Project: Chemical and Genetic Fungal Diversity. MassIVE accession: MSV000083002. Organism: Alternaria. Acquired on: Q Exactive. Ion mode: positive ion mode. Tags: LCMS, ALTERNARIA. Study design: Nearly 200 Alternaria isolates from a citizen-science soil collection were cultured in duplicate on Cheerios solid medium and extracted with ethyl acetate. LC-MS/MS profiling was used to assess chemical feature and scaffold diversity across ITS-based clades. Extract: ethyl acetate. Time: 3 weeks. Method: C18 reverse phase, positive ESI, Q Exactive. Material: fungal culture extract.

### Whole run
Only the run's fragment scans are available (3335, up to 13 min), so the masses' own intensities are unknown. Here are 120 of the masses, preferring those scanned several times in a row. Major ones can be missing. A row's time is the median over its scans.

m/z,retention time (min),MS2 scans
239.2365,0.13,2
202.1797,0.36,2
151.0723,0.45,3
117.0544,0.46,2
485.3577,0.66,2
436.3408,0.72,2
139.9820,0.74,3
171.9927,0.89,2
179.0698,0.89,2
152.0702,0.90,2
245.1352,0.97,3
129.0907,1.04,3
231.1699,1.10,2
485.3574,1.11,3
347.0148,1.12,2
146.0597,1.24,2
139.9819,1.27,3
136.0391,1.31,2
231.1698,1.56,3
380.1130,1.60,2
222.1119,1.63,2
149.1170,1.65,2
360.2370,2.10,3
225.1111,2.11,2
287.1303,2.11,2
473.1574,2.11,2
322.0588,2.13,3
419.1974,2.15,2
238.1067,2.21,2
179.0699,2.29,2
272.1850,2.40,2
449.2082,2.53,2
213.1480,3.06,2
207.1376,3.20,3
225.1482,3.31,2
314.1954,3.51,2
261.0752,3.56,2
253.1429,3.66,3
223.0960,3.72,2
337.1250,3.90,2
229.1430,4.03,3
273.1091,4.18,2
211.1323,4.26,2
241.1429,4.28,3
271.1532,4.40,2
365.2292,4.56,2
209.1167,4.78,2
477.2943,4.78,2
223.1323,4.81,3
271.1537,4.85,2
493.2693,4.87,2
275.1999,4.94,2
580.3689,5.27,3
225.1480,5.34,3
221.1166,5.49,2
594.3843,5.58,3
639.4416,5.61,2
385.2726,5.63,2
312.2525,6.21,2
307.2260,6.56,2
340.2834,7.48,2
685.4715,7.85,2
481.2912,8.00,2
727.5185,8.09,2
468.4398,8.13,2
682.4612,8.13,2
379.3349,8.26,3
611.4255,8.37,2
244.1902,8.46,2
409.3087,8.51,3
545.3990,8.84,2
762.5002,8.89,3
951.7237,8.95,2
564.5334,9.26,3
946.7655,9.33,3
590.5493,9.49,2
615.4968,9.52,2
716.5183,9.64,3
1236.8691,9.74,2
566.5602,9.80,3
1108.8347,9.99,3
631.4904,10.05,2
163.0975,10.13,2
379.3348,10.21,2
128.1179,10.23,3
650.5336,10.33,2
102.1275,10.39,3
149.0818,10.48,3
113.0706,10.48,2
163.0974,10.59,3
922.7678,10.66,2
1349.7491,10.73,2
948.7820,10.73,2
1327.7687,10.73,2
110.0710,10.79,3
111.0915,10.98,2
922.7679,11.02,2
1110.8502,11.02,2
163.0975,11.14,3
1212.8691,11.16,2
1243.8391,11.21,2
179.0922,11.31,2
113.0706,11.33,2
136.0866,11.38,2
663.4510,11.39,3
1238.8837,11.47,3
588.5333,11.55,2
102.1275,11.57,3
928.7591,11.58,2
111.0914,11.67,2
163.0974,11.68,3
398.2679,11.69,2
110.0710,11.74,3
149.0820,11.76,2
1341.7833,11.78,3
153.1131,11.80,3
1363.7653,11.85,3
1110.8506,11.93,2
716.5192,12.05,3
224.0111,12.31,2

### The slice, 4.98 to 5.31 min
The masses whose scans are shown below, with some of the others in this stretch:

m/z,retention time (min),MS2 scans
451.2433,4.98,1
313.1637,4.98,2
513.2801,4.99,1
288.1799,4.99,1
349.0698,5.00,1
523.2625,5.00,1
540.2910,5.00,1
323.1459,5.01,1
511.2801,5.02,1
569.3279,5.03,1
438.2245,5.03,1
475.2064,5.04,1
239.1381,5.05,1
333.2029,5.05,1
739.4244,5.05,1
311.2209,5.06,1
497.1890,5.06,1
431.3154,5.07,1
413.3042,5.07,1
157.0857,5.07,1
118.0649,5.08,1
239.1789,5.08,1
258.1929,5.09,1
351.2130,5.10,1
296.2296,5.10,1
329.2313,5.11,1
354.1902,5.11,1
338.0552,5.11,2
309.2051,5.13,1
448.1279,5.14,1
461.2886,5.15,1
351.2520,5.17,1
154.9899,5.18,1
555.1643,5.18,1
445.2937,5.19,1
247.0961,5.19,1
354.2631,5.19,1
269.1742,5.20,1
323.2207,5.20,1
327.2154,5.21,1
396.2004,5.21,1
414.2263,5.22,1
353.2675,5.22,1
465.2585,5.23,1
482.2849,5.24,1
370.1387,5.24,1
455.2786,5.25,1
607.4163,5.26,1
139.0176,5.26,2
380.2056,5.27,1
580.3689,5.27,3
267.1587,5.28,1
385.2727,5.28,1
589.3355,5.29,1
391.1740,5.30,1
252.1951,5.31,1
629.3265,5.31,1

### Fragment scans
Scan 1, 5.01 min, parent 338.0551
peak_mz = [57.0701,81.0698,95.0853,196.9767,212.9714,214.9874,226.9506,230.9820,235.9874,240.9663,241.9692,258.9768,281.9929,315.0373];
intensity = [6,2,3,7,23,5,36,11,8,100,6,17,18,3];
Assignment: Likely inorganic or metal-containing ion. Confidence 0.80.

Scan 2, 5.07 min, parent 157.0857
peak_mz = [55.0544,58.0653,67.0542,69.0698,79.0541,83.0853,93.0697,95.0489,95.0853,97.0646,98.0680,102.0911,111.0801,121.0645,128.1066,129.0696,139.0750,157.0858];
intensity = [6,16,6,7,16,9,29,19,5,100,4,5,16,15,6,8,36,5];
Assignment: The ion is C8H13O3+. Confidence 1.00.
Peak assignments:
157.0858: C8H13O3+ (precursor)
139.0750: C8H11O2+ (loss of H2O)
121.0645: C8H9O+ (loss of 2 H2O)
111.0801: C7H11O+ (loss of CH2O2)
97.0646: C6H9O+ (loss of C2H4O2)
95.0853: C7H11+ (loss of CH2O3)
95.0489: C6H7O+ (loss of C2H6O2)
93.0697: C7H9+ (loss of CH2O2 + H2O)
83.0853: C6H11+ (loss of C2H2O3)
79.0541: C6H7+ (loss of C2H6O3)
69.0698: C5H9+ (loss of C3H4O3)
67.0542: C5H7+ (loss of C3H6O3)
55.0544: C4H7+

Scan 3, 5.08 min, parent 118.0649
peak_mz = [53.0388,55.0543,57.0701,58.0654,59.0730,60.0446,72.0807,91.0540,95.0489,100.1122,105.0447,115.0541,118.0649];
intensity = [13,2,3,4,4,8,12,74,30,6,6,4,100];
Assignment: The ion is C8H8N+. A better scan would help confirm this. Confidence 0.96.
Peak assignments:
118.0649: C8H8N+ (precursor)
91.0540: C7H7+ (loss of HCN)
53.0388: C4H5+ (loss of C4H3N)

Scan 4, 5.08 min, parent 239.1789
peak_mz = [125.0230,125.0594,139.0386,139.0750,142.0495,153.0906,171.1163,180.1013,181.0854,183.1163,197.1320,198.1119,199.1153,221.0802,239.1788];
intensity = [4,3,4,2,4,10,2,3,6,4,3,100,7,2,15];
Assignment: Ion formula probably C18H23+. This spectrum alone may not be enough to confirm it. Much of the strong signal is not assigned to this ion.

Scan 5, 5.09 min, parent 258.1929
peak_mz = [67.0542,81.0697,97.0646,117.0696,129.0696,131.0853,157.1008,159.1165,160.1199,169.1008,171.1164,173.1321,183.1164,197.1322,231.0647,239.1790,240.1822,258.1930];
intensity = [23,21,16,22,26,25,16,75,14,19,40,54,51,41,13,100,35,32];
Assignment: Ion formula probably C18H25O+. What was isolated is the M+1 isotope of that ion. Confidence 0.65.

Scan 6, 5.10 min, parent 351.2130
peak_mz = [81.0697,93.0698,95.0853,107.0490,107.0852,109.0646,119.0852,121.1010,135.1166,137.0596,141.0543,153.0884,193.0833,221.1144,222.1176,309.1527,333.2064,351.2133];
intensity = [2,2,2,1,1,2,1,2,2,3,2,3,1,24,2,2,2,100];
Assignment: Ion C18H32NaO5+, likely [M+Na]+ of C18H32O5; structure open. Confidence 0.91.
Peak assignments:
351.2133: C18H32NaO5+ (precursor)
221.1144: C11H18NaO3+
193.0833: C9H14NaO3+
153.0884: C7H14NaO2+
141.0543: C7H9O3+
137.0596: C8H9O2+
135.1166: C10H15+
121.1010: C9H13+
119.0852: C9H11+
109.0646: C7H9O+
107.0852: C8H11+
107.0490: C7H7O+
95.0853: C7H11+
93.0698: C7H9+
81.0697: C6H9+

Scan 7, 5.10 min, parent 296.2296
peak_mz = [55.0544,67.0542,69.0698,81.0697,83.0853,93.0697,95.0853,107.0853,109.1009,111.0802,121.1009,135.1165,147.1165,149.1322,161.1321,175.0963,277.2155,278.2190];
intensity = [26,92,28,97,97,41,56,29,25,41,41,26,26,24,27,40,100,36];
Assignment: The ion is C18H31O3+. What was isolated is the M+1 isotope of that ion. Confidence 0.98.

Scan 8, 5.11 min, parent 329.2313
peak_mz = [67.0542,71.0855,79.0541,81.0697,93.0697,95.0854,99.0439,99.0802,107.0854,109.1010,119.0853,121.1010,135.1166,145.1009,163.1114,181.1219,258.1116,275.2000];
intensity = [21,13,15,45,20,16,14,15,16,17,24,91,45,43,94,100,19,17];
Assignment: Appears at about the same time as scan 6, and together they fit one molecule, C18H32O5, as [M+Na]+ there and [M+H]+ here. Tentatively the lipid FA 18:2;O3 (C18H32O5, [M+H]+). A better scan would help confirm this. Confidence 0.68.
Peak assignments:
275.2000: C18H27O2+ (loss of 3 H2O)
181.1219: C11H17O2+
163.1114: C11H15O+
145.1009: C11H13+
135.1166: C10H15+
121.1010: C9H13+
119.0853: C9H11+
109.1010: C8H13+
107.0854: C8H11+
99.0802: C6H11O+
99.0439: C5H7O2+
95.0854: C7H11+
93.0697: C7H9+
81.0697: C6H9+
79.0541: C6H7+
71.0855: C5H11+
67.0542: C5H7+

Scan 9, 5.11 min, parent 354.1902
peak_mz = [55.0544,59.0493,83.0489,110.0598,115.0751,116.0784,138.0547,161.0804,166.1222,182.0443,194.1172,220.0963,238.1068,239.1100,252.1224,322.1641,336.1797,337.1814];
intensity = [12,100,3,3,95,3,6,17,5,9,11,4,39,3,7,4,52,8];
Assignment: Ion C18H28NO6+, likely [M+H]+ of C18H27NO6; structure open. Confidence 0.79.
Peak assignments:
336.1797: C18H26NO5+ (loss of H2O)
322.1641: C17H24NO5+ (loss of CH4O)
252.1224: C13H18NO4+
238.1068: C12H16NO4+
220.0963: C12H14NO3+
194.1172: C11H16NO2+
182.0443: C8H8NO4+
166.1222: C10H16NO+
161.0804: C7H13O4+
138.0547: C7H8NO2+
115.0751: C6H11O2+
59.0493: C3H7O+
55.0544: C4H7+

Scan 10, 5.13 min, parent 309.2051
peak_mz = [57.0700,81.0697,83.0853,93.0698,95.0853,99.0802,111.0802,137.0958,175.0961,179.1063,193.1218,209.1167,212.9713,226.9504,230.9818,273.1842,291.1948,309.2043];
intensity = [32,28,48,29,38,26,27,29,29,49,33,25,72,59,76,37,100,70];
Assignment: Tentatively the lipid FA 18:4;O2 (C18H28O4, [M+H]+). Confidence 0.55.
Peak assignments:
309.2043: C18H29O4+ (precursor)
291.1948: C18H27O3+ (loss of H2O)
273.1842: C18H25O2+ (loss of 2 H2O)
209.1167: C12H17O3+
193.1218: C12H17O2+
179.1063: C11H15O2+
175.0961: C8H15O4+
137.0958: C9H13O+
111.0802: C7H11O+
99.0802: C6H11O+
95.0853: C7H11+
93.0698: C7H9+
83.0853: C6H11+
81.0697: C6H9+
57.0700: C4H9+

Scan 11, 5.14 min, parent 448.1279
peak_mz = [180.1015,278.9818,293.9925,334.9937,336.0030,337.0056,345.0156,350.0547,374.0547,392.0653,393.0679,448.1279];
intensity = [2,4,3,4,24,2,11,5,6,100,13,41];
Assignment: Likely metal adduct ion. Confidence 0.50.

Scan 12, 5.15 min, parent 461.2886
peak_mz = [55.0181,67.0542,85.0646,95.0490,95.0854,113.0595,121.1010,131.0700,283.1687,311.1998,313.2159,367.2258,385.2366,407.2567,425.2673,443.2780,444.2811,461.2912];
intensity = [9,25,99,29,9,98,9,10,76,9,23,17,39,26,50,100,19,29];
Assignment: The ion is C27H41O6+. Confidence 1.00.
Peak assignments:
461.2912: C27H41O6+ (precursor)
443.2780: C27H39O5+ (loss of H2O)
425.2673: C27H37O4+ (loss of 2 H2O)
407.2567: C27H35O3+ (loss of 3 H2O)
385.2366: C24H33O4+ (loss of C3H8O2)
367.2258: C24H31O3+
313.2159: C21H29O2+
311.1998: C21H27O2+
283.1687: C19H23O2+
131.0700: C6H11O3+
121.1010: C9H13+
113.0595: C6H9O2+
95.0854: C7H11+
95.0490: C6H7O+
85.0646: C5H9O+
67.0542: C5H7+
55.0181: C3H3O+

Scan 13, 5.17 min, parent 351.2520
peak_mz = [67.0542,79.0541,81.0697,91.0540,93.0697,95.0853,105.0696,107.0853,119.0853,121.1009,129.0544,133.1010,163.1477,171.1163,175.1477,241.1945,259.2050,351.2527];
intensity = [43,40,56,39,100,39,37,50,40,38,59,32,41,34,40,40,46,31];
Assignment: Ion C21H35O4+, likely [M+H]+ of C21H34O4; structure open. Confidence 0.90.
Peak assignments:
351.2527: C21H35O4+ (precursor)
259.2050: C18H27O+ (loss of C3H8O3)
241.1945: C18H25+
175.1477: C13H19+
171.1163: C13H15+
163.1477: C12H19+
133.1010: C10H13+
129.0544: C6H9O3+
121.1009: C9H13+
119.0853: C9H11+
107.0853: C8H11+
105.0696: C8H9+
95.0853: C7H11+
93.0697: C7H9+
91.0540: C7H7+
81.0697: C6H9+
79.0541: C6H7+
67.0542: C5H7+

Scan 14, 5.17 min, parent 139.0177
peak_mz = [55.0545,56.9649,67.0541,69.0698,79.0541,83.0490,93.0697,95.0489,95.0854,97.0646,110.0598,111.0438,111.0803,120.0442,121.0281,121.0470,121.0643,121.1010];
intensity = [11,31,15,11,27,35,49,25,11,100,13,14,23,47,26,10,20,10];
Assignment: Likely calcium adduct ion: CaC4H7N2O+. A better scan would help confirm this. Confidence 0.77.

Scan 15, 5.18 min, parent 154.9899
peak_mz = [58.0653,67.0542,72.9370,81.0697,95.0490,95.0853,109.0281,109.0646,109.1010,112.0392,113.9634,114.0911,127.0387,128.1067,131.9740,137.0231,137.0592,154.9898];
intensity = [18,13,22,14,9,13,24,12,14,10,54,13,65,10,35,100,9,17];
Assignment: Likely iron adduct ion: FeC4H7N2O+. Confidence 0.93.

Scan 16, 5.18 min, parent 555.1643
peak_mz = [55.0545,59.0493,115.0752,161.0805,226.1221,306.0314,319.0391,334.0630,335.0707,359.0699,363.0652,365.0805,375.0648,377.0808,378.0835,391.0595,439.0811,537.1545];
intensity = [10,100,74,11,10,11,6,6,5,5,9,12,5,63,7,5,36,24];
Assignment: Mass differences fit H2O to 537.1545. By mass alone: 161.0805 C7H13O4+, 115.0752 C6H11O2+, 59.0493 C3H7O+, 55.0545 C4H7+. No formula scored well. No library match.

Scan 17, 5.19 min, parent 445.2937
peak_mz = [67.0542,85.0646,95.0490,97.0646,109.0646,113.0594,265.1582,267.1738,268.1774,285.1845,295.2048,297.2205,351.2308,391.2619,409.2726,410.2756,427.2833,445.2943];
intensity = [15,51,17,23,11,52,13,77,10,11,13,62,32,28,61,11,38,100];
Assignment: The ion is C27H41O5+. Confidence 1.00.
Peak assignments:
445.2943: C27H41O5+ (precursor)
427.2833: C27H39O4+ (loss of H2O)
409.2726: C27H37O3+ (loss of 2 H2O)
391.2619: C27H35O2+ (loss of 3 H2O)
351.2308: C24H31O2+
297.2205: C21H29O+
295.2048: C21H27O+
285.1845: C19H25O2+
267.1738: C19H23O+
113.0594: C6H9O2+
109.0646: C7H9O+
97.0646: C6H9O+
95.0490: C6H7O+
85.0646: C5H9O+
67.0542: C5H7+

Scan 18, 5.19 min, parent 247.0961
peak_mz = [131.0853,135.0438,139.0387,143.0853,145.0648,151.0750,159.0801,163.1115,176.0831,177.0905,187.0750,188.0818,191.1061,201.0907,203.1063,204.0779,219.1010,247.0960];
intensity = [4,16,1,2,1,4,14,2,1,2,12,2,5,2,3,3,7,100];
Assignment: The ion is C14H15O4+. Confidence 1.00.
Peak assignments:
247.0960: C14H15O4+ (precursor)
219.1010: C13H15O3+ (loss of CO)
204.0779: C12H12O3+•
203.1063: C13H15O2+ (loss of CO2)
201.0907: C13H13O2+ (loss of CH2O2)
191.1061: C12H15O2+ (loss of C2O2)
188.0818: C12H12O2+•
187.0750: C12H11O2+ (loss of C2H4O2)
177.0905: C11H13O2+ (loss of C3H2O2)
163.1115: C11H15O+ (loss of C3O3)
159.0801: C11H11O+ (loss of C3H4O3)
151.0750: C9H11O2+ (loss of C5H4O2)
145.0648: C10H9O+
143.0853: C11H11+
139.0387: C7H7O3+
135.0438: C8H7O2+
131.0853: C10H11+

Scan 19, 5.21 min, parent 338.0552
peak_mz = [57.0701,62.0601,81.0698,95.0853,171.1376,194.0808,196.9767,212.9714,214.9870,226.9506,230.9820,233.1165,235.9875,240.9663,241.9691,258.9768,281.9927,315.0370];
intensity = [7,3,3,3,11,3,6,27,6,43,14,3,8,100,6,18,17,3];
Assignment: Likely inorganic or metal-containing ion. Confidence 0.80.

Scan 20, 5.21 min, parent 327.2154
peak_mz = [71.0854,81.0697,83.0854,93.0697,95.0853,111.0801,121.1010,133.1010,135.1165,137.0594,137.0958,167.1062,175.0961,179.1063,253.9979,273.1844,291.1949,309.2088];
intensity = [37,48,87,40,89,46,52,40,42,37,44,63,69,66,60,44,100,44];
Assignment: Mass differences fit 2 H2O to 291.1949, 3 H2O to 273.1844. By mass alone: 137.0958 C9H13O+, 135.1165 C10H15+, 133.1010 C10H13+, 121.1010 C9H13+, 111.0801 C7H11O+, 95.0853 C7H11+, 93.0697 C7H9+, 83.0854 C6H11+, 81.0697 C6H9+, 71.0854 C5H11+. No formula scored well. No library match.

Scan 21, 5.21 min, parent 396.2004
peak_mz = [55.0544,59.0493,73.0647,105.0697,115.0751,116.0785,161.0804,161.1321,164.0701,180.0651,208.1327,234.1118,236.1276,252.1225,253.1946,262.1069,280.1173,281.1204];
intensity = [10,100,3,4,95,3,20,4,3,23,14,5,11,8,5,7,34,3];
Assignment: Ion C20H30NO7+, likely [M+H]+ of C20H29NO7; structure open. Confidence 0.90.
Peak assignments:
280.1173: C14H18NO5+
262.1069: C14H16NO4+
253.1946: C19H25+
252.1225: C13H18NO4+
236.1276: C13H18NO3+
234.1118: C13H16NO3+
208.1327: C12H18NO2+
180.0651: C9H10NO3+
161.0804: C7H13O4+
115.0751: C6H11O2+
105.0697: C8H9+
59.0493: C3H7O+
55.0544: C4H7+

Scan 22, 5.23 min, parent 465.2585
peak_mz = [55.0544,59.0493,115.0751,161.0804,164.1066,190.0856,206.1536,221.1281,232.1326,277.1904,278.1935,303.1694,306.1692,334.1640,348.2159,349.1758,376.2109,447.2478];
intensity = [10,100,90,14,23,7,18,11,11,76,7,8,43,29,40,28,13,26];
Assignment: Ion formula probably C24H37N2O7+. Confidence 0.83.
Peak assignments:
447.2478: C24H35N2O6+ (loss of H2O)
376.2109: C21H30NO5+ (loss of C3H7NO2)
349.1758: C18H25N2O5+
348.2159: C20H30NO4+
334.1640: C18H24NO5+
306.1692: C17H24NO4+
303.1694: C17H23N2O3+
277.1904: C16H25N2O2+
232.1326: C14H18NO2+
221.1281: C12H17N2O2+
206.1536: C13H20NO+
190.0856: C11H12NO2+
164.1066: C10H14NO+
161.0804: C7H13O4+
115.0751: C6H11O2+
59.0493: C3H7O+
55.0544: C4H7+

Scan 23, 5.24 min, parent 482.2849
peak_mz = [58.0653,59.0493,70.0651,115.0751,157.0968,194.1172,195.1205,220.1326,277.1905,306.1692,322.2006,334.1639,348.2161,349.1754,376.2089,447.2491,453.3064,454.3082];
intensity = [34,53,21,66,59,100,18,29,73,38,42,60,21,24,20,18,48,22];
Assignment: Ion formula probably C24H40N3O7+. This ion alone may not settle the call. Confidence 0.76.
Peak assignments:
447.2491: C24H35N2O6+ (loss of H2O + NH3)
349.1754: C18H25N2O5+
348.2161: C20H30NO4+
334.1639: C18H24NO5+
322.2006: C18H28NO4+
306.1692: C17H24NO4+
277.1905: C16H25N2O2+
220.1326: C13H18NO2+
194.1172: C11H16NO2+
157.0968: C7H13N2O2+
115.0751: C6H11O2+
70.0651: C4H8N+
59.0493: C3H7O+
58.0653: C3H8N+

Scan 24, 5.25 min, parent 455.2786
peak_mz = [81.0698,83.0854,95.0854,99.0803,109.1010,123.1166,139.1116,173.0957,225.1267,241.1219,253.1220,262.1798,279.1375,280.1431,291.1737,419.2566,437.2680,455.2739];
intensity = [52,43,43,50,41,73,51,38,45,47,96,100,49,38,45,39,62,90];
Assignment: Mass differences fit H2O to 437.2680, 2 H2O to 419.2566. By mass alone: 139.1116 C9H15O+, 123.1166 C9H15+, 109.1010 C8H13+, 99.0803 C6H11O+, 95.0854 C7H11+, 83.0854 C6H11+, 81.0698 C6H9+. No formula scored well. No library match.

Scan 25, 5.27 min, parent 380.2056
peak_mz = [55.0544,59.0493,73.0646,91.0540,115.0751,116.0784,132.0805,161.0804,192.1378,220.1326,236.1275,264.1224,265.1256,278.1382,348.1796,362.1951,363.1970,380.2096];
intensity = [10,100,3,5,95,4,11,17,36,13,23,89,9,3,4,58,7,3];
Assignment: Ion C20H30NO6+, likely [M+H]+ of C20H29NO6; structure open. Confidence 0.82.
Peak assignments:
380.2096: C20H30NO6+ (precursor)
362.1951: C20H28NO5+ (loss of H2O)
348.1796: C19H26NO5+ (loss of CH4O)
264.1224: C14H18NO4+
236.1275: C13H18NO3+
220.1326: C13H18NO2+
192.1378: C12H18NO+
161.0804: C7H13O4+
132.0805: C9H10N+
115.0751: C6H11O2+
91.0540: C7H7+
59.0493: C3H7O+
55.0544: C4H7+

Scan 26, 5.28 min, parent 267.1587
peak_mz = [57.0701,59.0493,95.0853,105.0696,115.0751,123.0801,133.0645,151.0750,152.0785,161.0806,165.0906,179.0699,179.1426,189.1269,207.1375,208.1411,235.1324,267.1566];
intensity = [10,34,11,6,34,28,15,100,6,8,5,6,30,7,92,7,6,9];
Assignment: Ion C15H23O4+, likely [M+H]+ of C15H22O4; structure open. Confidence 0.84.
Peak assignments:
267.1566: C15H23O4+ (precursor)
235.1324: C14H19O3+ (loss of CH4O)
207.1375: C13H19O2+ (loss of C2H4O2)
189.1269: C13H17O+ (loss of C2H6O3)
179.1426: C12H19O+ (loss of C3H4O3)
179.0699: C10H11O3+ (loss of C5H12O)
165.0906: C10H13O2+
161.0806: C7H13O4+
151.0750: C9H11O2+
133.0645: C9H9O+
123.0801: C8H11O+
115.0751: C6H11O2+
105.0696: C8H9+
95.0853: C7H11+
59.0493: C3H7O+
57.0701: C4H9+

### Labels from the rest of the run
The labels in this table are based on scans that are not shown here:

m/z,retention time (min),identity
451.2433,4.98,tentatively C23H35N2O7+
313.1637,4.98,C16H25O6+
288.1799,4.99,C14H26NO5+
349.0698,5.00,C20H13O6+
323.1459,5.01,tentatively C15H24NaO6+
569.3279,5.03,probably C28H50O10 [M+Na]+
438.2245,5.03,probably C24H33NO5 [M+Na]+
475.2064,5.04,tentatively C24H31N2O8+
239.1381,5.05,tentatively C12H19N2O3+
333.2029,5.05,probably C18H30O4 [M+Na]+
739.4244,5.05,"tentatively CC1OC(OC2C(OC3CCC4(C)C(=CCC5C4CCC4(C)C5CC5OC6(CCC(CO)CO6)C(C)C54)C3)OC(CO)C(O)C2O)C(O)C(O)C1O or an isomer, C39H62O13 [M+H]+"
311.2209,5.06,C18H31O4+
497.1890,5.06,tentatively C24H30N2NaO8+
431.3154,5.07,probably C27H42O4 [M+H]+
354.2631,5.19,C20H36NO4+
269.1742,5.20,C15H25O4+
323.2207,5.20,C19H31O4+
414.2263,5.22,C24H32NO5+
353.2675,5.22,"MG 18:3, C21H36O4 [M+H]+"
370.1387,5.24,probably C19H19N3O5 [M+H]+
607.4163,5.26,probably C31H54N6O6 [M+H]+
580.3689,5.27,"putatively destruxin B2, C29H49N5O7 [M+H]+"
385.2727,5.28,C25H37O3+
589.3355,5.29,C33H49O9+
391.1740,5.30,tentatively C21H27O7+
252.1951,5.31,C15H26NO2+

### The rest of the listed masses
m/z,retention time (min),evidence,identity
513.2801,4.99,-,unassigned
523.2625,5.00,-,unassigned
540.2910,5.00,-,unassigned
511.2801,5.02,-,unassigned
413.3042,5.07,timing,probably [M+H-H2O]+ of the molecule that gives 431.3154 (C27H42O4)
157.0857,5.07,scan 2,C8H13O3+
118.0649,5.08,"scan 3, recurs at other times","probably C8H8N+ (perhaps background, or a peak's tail)"
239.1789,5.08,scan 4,tentatively C18H23+ (the spectrum may be mixed)
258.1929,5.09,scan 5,perhaps an isotope peak of C18H25O+
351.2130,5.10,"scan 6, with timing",probably [M+Na]+ of the molecule that gives 329.2313 (tentatively FA 18:2;O3)
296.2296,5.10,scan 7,perhaps an isotope peak of C18H31O3+
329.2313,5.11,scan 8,"tentatively FA 18:2;O3, C18H32O5 [M+H]+"
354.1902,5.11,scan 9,probably C18H27NO6 [M+H]+
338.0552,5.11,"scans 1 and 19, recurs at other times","probably an inorganic or metal-containing ion (perhaps background, or a peak's tail)"
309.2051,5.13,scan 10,"tentatively FA 18:4;O2, C18H28O4 [M+H]+"
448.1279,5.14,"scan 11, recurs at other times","probably a metal adduct ion (perhaps background, or a peak's tail)"
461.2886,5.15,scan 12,C27H41O6+
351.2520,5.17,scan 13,probably C21H34O4 [M+H]+
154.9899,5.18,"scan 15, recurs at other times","probably an iron adduct ion (perhaps background, or a peak's tail)"
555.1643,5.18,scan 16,unassigned
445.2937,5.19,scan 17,C27H41O5+
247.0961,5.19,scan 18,C14H15O4+
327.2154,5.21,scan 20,unassigned
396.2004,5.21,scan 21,probably C20H29NO7 [M+H]+
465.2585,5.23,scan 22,tentatively C24H37N2O7+
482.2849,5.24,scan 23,tentatively C24H40N3O7+
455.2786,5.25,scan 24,unassigned
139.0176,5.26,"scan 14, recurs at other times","probably a calcium adduct ion (perhaps background, or a peak's tail)"
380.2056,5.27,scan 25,probably C20H29NO6 [M+H]+
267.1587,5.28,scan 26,probably C15H22O4 [M+H]+
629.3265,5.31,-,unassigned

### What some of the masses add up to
- At 5.07 min, 2 masses probably come from one molecule, C27H42O4: 431.3154 [M+H]+ and 413.3042 [M+H-H2O]+.
- At 5.11 min, 2 masses probably come from one molecule, tentatively FA 18:2;O3 (C18H32O5): 329.2313 [M+H]+ and 351.2130 [M+Na]+.